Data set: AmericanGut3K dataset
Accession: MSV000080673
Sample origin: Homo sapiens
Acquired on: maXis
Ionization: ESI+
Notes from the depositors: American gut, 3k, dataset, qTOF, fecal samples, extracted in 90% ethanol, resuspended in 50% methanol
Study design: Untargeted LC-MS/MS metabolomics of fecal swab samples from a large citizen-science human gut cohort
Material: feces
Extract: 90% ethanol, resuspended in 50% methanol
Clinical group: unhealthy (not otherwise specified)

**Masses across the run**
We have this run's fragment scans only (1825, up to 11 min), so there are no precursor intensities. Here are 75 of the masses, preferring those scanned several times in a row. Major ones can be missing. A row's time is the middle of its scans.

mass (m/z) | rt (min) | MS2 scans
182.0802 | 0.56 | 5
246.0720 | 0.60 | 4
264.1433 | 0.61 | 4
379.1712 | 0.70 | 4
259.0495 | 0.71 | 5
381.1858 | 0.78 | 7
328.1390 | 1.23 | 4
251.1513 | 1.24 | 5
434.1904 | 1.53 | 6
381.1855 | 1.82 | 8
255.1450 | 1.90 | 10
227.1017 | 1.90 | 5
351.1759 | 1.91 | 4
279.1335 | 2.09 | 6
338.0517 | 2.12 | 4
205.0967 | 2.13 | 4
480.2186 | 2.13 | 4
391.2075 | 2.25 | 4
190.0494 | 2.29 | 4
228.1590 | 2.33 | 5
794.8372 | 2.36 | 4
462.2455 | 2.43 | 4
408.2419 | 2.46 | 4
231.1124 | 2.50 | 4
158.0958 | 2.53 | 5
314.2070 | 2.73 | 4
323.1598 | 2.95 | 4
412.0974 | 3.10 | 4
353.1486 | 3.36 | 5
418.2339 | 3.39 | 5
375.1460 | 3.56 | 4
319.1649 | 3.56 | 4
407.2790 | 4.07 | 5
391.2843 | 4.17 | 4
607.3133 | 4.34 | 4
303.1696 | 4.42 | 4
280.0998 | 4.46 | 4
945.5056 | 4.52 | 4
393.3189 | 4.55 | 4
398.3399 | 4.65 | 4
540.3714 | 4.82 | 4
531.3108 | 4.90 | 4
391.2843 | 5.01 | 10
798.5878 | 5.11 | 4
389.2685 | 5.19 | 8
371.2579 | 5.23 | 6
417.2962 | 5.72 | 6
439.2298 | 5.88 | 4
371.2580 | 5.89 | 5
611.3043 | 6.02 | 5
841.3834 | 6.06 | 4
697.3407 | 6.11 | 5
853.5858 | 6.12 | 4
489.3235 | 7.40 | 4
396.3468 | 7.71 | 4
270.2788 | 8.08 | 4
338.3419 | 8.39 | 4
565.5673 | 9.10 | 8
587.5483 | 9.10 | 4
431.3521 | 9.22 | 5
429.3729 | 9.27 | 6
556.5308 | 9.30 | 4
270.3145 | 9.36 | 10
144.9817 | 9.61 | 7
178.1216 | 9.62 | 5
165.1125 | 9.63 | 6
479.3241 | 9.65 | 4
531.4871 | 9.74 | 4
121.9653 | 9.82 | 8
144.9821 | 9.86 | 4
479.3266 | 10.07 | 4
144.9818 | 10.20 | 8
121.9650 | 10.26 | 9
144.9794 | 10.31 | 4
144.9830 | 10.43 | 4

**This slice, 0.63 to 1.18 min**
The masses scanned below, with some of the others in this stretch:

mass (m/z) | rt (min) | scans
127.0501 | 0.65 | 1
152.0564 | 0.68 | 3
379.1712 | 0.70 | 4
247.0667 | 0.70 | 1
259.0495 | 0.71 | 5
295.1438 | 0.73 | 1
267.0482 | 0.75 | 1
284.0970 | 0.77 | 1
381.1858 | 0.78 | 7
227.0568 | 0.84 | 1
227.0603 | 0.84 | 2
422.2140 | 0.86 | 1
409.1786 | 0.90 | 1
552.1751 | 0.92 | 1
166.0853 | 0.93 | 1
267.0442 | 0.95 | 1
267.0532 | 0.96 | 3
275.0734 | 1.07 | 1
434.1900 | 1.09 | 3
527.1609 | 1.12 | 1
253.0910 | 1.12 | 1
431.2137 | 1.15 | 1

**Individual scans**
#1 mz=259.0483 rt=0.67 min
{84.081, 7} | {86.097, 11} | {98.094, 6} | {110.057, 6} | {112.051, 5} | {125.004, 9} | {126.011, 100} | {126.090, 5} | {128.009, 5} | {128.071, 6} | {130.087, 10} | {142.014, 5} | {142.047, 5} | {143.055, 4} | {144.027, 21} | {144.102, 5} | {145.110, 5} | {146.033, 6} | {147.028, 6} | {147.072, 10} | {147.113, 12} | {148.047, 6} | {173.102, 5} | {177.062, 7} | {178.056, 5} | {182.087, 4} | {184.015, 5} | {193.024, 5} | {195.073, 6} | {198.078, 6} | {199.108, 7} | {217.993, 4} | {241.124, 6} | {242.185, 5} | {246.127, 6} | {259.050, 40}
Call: Ion formula probably C8H11N4O4S+. A better scan would help confirm this.
Fragment ions: 84.081 C5H10N+; 112.051 C4H6N3O+; 126.011 C4H4N3S+; 128.009 C3H2N3O3+; 128.071 C6H10NO2+; 142.014 C5H4NO4+; 143.055 C4H7N4O2+; 177.062 C4H9N4O4+; 193.024 C8H5N2O4+; 259.050 C8H11N4O4S+ precursor
Candidates for C8H10N4O4S [M+H]+, with the chance of each: CON=C(C(=O)NCC(=O)O)c1csc(N)n1 (in silico), p=12%; something else, p=88%

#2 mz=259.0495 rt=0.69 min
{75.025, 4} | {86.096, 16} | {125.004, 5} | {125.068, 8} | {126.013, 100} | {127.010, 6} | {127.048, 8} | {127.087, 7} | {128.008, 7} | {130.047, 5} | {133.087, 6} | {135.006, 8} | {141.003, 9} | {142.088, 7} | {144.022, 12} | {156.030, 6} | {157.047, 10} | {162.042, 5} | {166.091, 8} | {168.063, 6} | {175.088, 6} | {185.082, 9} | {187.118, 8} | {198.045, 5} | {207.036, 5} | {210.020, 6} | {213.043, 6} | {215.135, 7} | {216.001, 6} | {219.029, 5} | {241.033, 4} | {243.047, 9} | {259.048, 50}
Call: Ion C8H11N4O4S+, likely [M+H]+ of C8H10N4O4S; structure open. A better scan would help confirm this.
Fragment ions: 75.025 C3H7S+; 127.087 C6H11N2O+; 128.008 C3H2N3O3+; 144.022 C4H6N3OS+; 156.030 C6H6NO4+; 157.047 C5H7N3O3+•; 213.043 C7H9N4O2S+; 259.048 C8H11N4O4S+ precursor
Candidates for C8H10N4O4S [M+H]+, with the chance of each: CON=C(C(=O)NCC(=O)O)c1csc(N)n1 (in silico), p=14%; something else, p=86%

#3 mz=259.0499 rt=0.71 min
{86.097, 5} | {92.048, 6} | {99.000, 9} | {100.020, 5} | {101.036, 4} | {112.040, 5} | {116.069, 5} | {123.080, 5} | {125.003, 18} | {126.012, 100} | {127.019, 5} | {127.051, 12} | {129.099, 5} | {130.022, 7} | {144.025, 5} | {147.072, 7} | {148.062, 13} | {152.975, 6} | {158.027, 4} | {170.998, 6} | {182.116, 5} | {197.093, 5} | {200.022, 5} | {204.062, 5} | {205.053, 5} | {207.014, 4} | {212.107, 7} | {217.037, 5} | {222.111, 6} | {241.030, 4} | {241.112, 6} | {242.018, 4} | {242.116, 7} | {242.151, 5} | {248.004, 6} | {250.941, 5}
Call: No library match. Formula: undetermined. By mass alone: 112.040 C5H6NO2+.

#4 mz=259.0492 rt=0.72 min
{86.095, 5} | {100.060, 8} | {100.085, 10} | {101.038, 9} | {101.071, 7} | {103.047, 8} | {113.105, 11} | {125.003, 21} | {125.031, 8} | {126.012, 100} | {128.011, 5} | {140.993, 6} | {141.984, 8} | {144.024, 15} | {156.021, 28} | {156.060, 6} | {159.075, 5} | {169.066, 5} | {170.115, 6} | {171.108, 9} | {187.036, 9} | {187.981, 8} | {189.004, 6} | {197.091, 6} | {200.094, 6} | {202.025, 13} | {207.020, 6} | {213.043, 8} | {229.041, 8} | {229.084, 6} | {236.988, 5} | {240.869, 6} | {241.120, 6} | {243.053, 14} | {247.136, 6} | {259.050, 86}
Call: Ion C8H11N4O4S+, likely [M+H]+ of C8H10N4O4S; structure open. A better scan would help confirm this.
Fragment ions: 101.071 C4H9N2O+; 125.003 C4H3N3S+•; 126.012 C4H4N3S+; 140.993 C4HN2O4+; 156.021 C5H6N3OS+; 159.075 C6H11N2O3+; 213.043 C7H9N4O2S+; 259.050 C8H11N4O4S+ precursor
Candidates for C8H10N4O4S [M+H]+, with the chance of each: CON=C(C(=O)NCC(=O)O)c1csc(N)n1 (in silico), p=14%; something else, p=86%

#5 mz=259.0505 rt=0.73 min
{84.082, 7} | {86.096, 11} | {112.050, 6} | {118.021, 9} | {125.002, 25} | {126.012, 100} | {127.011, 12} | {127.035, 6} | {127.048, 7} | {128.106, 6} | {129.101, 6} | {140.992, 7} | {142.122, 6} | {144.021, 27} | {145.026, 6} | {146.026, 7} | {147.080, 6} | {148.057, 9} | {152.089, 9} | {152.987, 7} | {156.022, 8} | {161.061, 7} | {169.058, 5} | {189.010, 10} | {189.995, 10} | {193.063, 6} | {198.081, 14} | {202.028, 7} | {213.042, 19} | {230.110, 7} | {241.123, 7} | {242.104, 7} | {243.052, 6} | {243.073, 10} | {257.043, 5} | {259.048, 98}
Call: Ion C8H11N4O4S+, likely [M+H]+ of C8H10N4O4S; structure open. A better scan would help confirm this.
Fragment ions: 84.082 C5H10N+; 112.050 C4H6N3O+; 126.012 C4H4N3S+; 140.992 C4HN2O4+; 144.021 C4H6N3OS+; 156.022 C5H6N3OS+; 202.028 C6H8N3O3S+; 259.048 C8H11N4O4S+ precursor
Candidates for C8H10N4O4S [M+H]+, with the chance of each: CON=C(C(=O)NCC(=O)O)c1csc(N)n1 (in silico), p=14%; something else, p=86%

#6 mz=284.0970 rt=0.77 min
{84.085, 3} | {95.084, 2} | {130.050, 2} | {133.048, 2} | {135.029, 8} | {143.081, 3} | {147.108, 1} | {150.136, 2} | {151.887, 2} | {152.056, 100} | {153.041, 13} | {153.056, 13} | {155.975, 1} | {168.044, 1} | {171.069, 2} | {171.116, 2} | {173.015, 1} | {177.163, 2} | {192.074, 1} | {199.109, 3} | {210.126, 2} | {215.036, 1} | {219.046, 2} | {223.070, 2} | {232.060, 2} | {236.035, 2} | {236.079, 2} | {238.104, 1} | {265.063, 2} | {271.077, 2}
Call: [M+H]+ of C10H13N5O5; probably Guanosine, Nc1nc2c(ncn2C2OC(CO)C(O)C2O)c(=O)[nH]1 or a near isomer. Class: Purine nucleosides.
Fragment ions: 153.041 C5H5N4O2+

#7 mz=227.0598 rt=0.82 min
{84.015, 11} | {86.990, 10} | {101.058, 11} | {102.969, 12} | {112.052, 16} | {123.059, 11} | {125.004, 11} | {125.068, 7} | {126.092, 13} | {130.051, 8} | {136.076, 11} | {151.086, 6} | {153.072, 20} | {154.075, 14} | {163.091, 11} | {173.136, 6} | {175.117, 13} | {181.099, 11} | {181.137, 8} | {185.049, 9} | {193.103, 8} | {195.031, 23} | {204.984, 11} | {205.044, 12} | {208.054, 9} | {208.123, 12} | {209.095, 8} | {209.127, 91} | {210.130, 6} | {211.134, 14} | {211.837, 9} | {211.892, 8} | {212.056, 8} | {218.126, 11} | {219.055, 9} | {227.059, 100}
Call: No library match. Formula: undetermined. By mass alone: 136.076 C8H10NO+, 126.092 C7H12NO+.

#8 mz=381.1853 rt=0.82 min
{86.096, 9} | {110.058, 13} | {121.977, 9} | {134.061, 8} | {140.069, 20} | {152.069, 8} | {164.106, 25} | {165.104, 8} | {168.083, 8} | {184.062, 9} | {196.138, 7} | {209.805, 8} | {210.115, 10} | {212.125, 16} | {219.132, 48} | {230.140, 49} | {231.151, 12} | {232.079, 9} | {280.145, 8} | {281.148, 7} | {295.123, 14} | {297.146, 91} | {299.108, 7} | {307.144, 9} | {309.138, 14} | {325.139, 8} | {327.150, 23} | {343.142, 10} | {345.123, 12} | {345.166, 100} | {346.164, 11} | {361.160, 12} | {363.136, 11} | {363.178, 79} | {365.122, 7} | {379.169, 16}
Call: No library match. Formula: undetermined. Precursor loses 2 H2O to 345.166, C6H10O5 to 219.132. By mass alone: 86.096 C5H12N+.

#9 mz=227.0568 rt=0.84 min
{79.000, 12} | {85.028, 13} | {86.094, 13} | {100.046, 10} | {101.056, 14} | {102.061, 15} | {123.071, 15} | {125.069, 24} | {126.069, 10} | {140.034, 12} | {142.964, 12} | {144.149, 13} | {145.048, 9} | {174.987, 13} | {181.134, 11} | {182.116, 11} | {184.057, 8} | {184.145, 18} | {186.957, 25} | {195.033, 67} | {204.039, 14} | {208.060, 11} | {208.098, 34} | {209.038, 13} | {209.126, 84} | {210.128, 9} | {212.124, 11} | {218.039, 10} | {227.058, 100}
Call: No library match. Formula: undetermined. By mass alone: 85.028 C4H5O2+.

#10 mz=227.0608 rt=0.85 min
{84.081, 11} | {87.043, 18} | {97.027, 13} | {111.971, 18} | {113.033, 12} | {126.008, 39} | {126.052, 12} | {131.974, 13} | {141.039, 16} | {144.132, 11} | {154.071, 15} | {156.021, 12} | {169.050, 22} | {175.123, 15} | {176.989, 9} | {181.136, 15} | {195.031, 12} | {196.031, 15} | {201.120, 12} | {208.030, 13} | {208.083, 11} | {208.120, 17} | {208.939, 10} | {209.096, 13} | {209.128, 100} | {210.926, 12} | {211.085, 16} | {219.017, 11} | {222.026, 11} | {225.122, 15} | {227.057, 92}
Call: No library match. Formula: undetermined. By mass alone: 113.033 C4H5N2O2+, 84.081 C5H10N+.

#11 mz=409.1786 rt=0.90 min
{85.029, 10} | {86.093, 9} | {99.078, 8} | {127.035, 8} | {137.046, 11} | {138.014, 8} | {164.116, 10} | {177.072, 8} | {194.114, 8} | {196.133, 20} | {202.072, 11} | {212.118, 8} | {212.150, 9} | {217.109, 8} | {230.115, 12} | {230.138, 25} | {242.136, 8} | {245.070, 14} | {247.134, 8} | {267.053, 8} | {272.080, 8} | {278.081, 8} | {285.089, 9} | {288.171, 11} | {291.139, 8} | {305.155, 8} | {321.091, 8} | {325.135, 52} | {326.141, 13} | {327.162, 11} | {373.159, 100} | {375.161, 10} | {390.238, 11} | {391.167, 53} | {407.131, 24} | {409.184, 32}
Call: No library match. Ranked ion formulas (unconfirmed): C20H29N2O5S+ 0.44. Precursor loses H2O to 391.167, 2 H2O to 373.159. By mass alone: 85.029 C4H5O2+.

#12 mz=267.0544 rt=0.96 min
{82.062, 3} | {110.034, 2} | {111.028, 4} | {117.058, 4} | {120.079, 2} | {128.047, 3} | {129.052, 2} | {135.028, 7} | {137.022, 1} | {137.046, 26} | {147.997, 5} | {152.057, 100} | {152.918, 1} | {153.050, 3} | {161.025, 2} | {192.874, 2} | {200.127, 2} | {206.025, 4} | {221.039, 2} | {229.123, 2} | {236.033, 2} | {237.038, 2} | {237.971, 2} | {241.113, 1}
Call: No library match. Ranked ion formulas (unconfirmed): C10H11N4O3S+ 0.30.

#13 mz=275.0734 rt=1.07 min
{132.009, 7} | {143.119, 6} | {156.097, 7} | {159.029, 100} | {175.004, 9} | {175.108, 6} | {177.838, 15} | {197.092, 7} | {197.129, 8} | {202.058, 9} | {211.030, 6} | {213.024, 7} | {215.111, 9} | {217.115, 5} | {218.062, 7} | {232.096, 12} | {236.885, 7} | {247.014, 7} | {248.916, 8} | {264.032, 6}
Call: Ion formula probably C10H12N4NaO4+. This ion alone may not settle the call.
Fragment ions: 202.058 C8H9N3NaO2+

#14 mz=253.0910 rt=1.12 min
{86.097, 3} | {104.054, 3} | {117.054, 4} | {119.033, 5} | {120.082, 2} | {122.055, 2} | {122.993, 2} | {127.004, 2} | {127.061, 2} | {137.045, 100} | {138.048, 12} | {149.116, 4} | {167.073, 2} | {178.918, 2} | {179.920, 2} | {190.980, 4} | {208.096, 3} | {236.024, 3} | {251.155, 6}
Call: Ion formula probably C10H13N4O4+. A better scan would help confirm this.
Fragment ions: 117.054 C5H9O3+; 119.033 C4H7O4+; 137.045 C5H5N4O+
Candidates for C10H12N4O4 [M+H]+, with the chance of each: Deoxyinosine, O=c1[nH]cnc2c1ncn2C1CC(O)C(CO)O1, p=20%; something else, p=80%

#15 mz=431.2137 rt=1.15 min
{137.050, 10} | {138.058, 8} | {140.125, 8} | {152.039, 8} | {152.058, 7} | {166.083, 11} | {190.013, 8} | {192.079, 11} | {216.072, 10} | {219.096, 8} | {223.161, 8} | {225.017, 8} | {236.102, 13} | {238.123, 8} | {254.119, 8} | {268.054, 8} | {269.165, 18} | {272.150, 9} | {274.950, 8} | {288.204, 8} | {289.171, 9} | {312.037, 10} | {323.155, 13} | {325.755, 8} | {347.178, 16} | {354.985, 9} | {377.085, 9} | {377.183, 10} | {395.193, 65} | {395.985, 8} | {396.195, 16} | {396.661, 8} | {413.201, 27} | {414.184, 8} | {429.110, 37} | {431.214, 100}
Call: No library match. Formula: undetermined. Precursor loses H2O to 413.201, 2 H2O to 395.193, 3 H2O to 377.183.

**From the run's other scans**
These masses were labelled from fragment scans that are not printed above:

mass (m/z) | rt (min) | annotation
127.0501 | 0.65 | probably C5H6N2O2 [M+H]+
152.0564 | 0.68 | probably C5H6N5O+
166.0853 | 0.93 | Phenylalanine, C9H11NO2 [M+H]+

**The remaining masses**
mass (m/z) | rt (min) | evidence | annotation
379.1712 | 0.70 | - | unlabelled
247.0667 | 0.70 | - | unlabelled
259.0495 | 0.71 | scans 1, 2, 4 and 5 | probably C8H10N4O4S [M+H]+
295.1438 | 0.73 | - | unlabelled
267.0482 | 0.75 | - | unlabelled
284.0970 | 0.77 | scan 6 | likely Guanosine or an isomer, C10H13N5O5 [M+H]+
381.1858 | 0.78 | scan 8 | unlabelled
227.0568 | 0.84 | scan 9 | unlabelled
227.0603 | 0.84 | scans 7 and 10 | unlabelled
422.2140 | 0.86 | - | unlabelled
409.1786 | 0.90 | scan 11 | unlabelled
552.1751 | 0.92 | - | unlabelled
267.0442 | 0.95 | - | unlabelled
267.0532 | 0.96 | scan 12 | unlabelled
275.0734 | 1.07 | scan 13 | tentatively C10H12N4NaO4+
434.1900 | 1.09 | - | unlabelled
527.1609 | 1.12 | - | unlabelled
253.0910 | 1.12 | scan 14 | tentatively C10H13N4O4+
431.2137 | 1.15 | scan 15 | unlabelled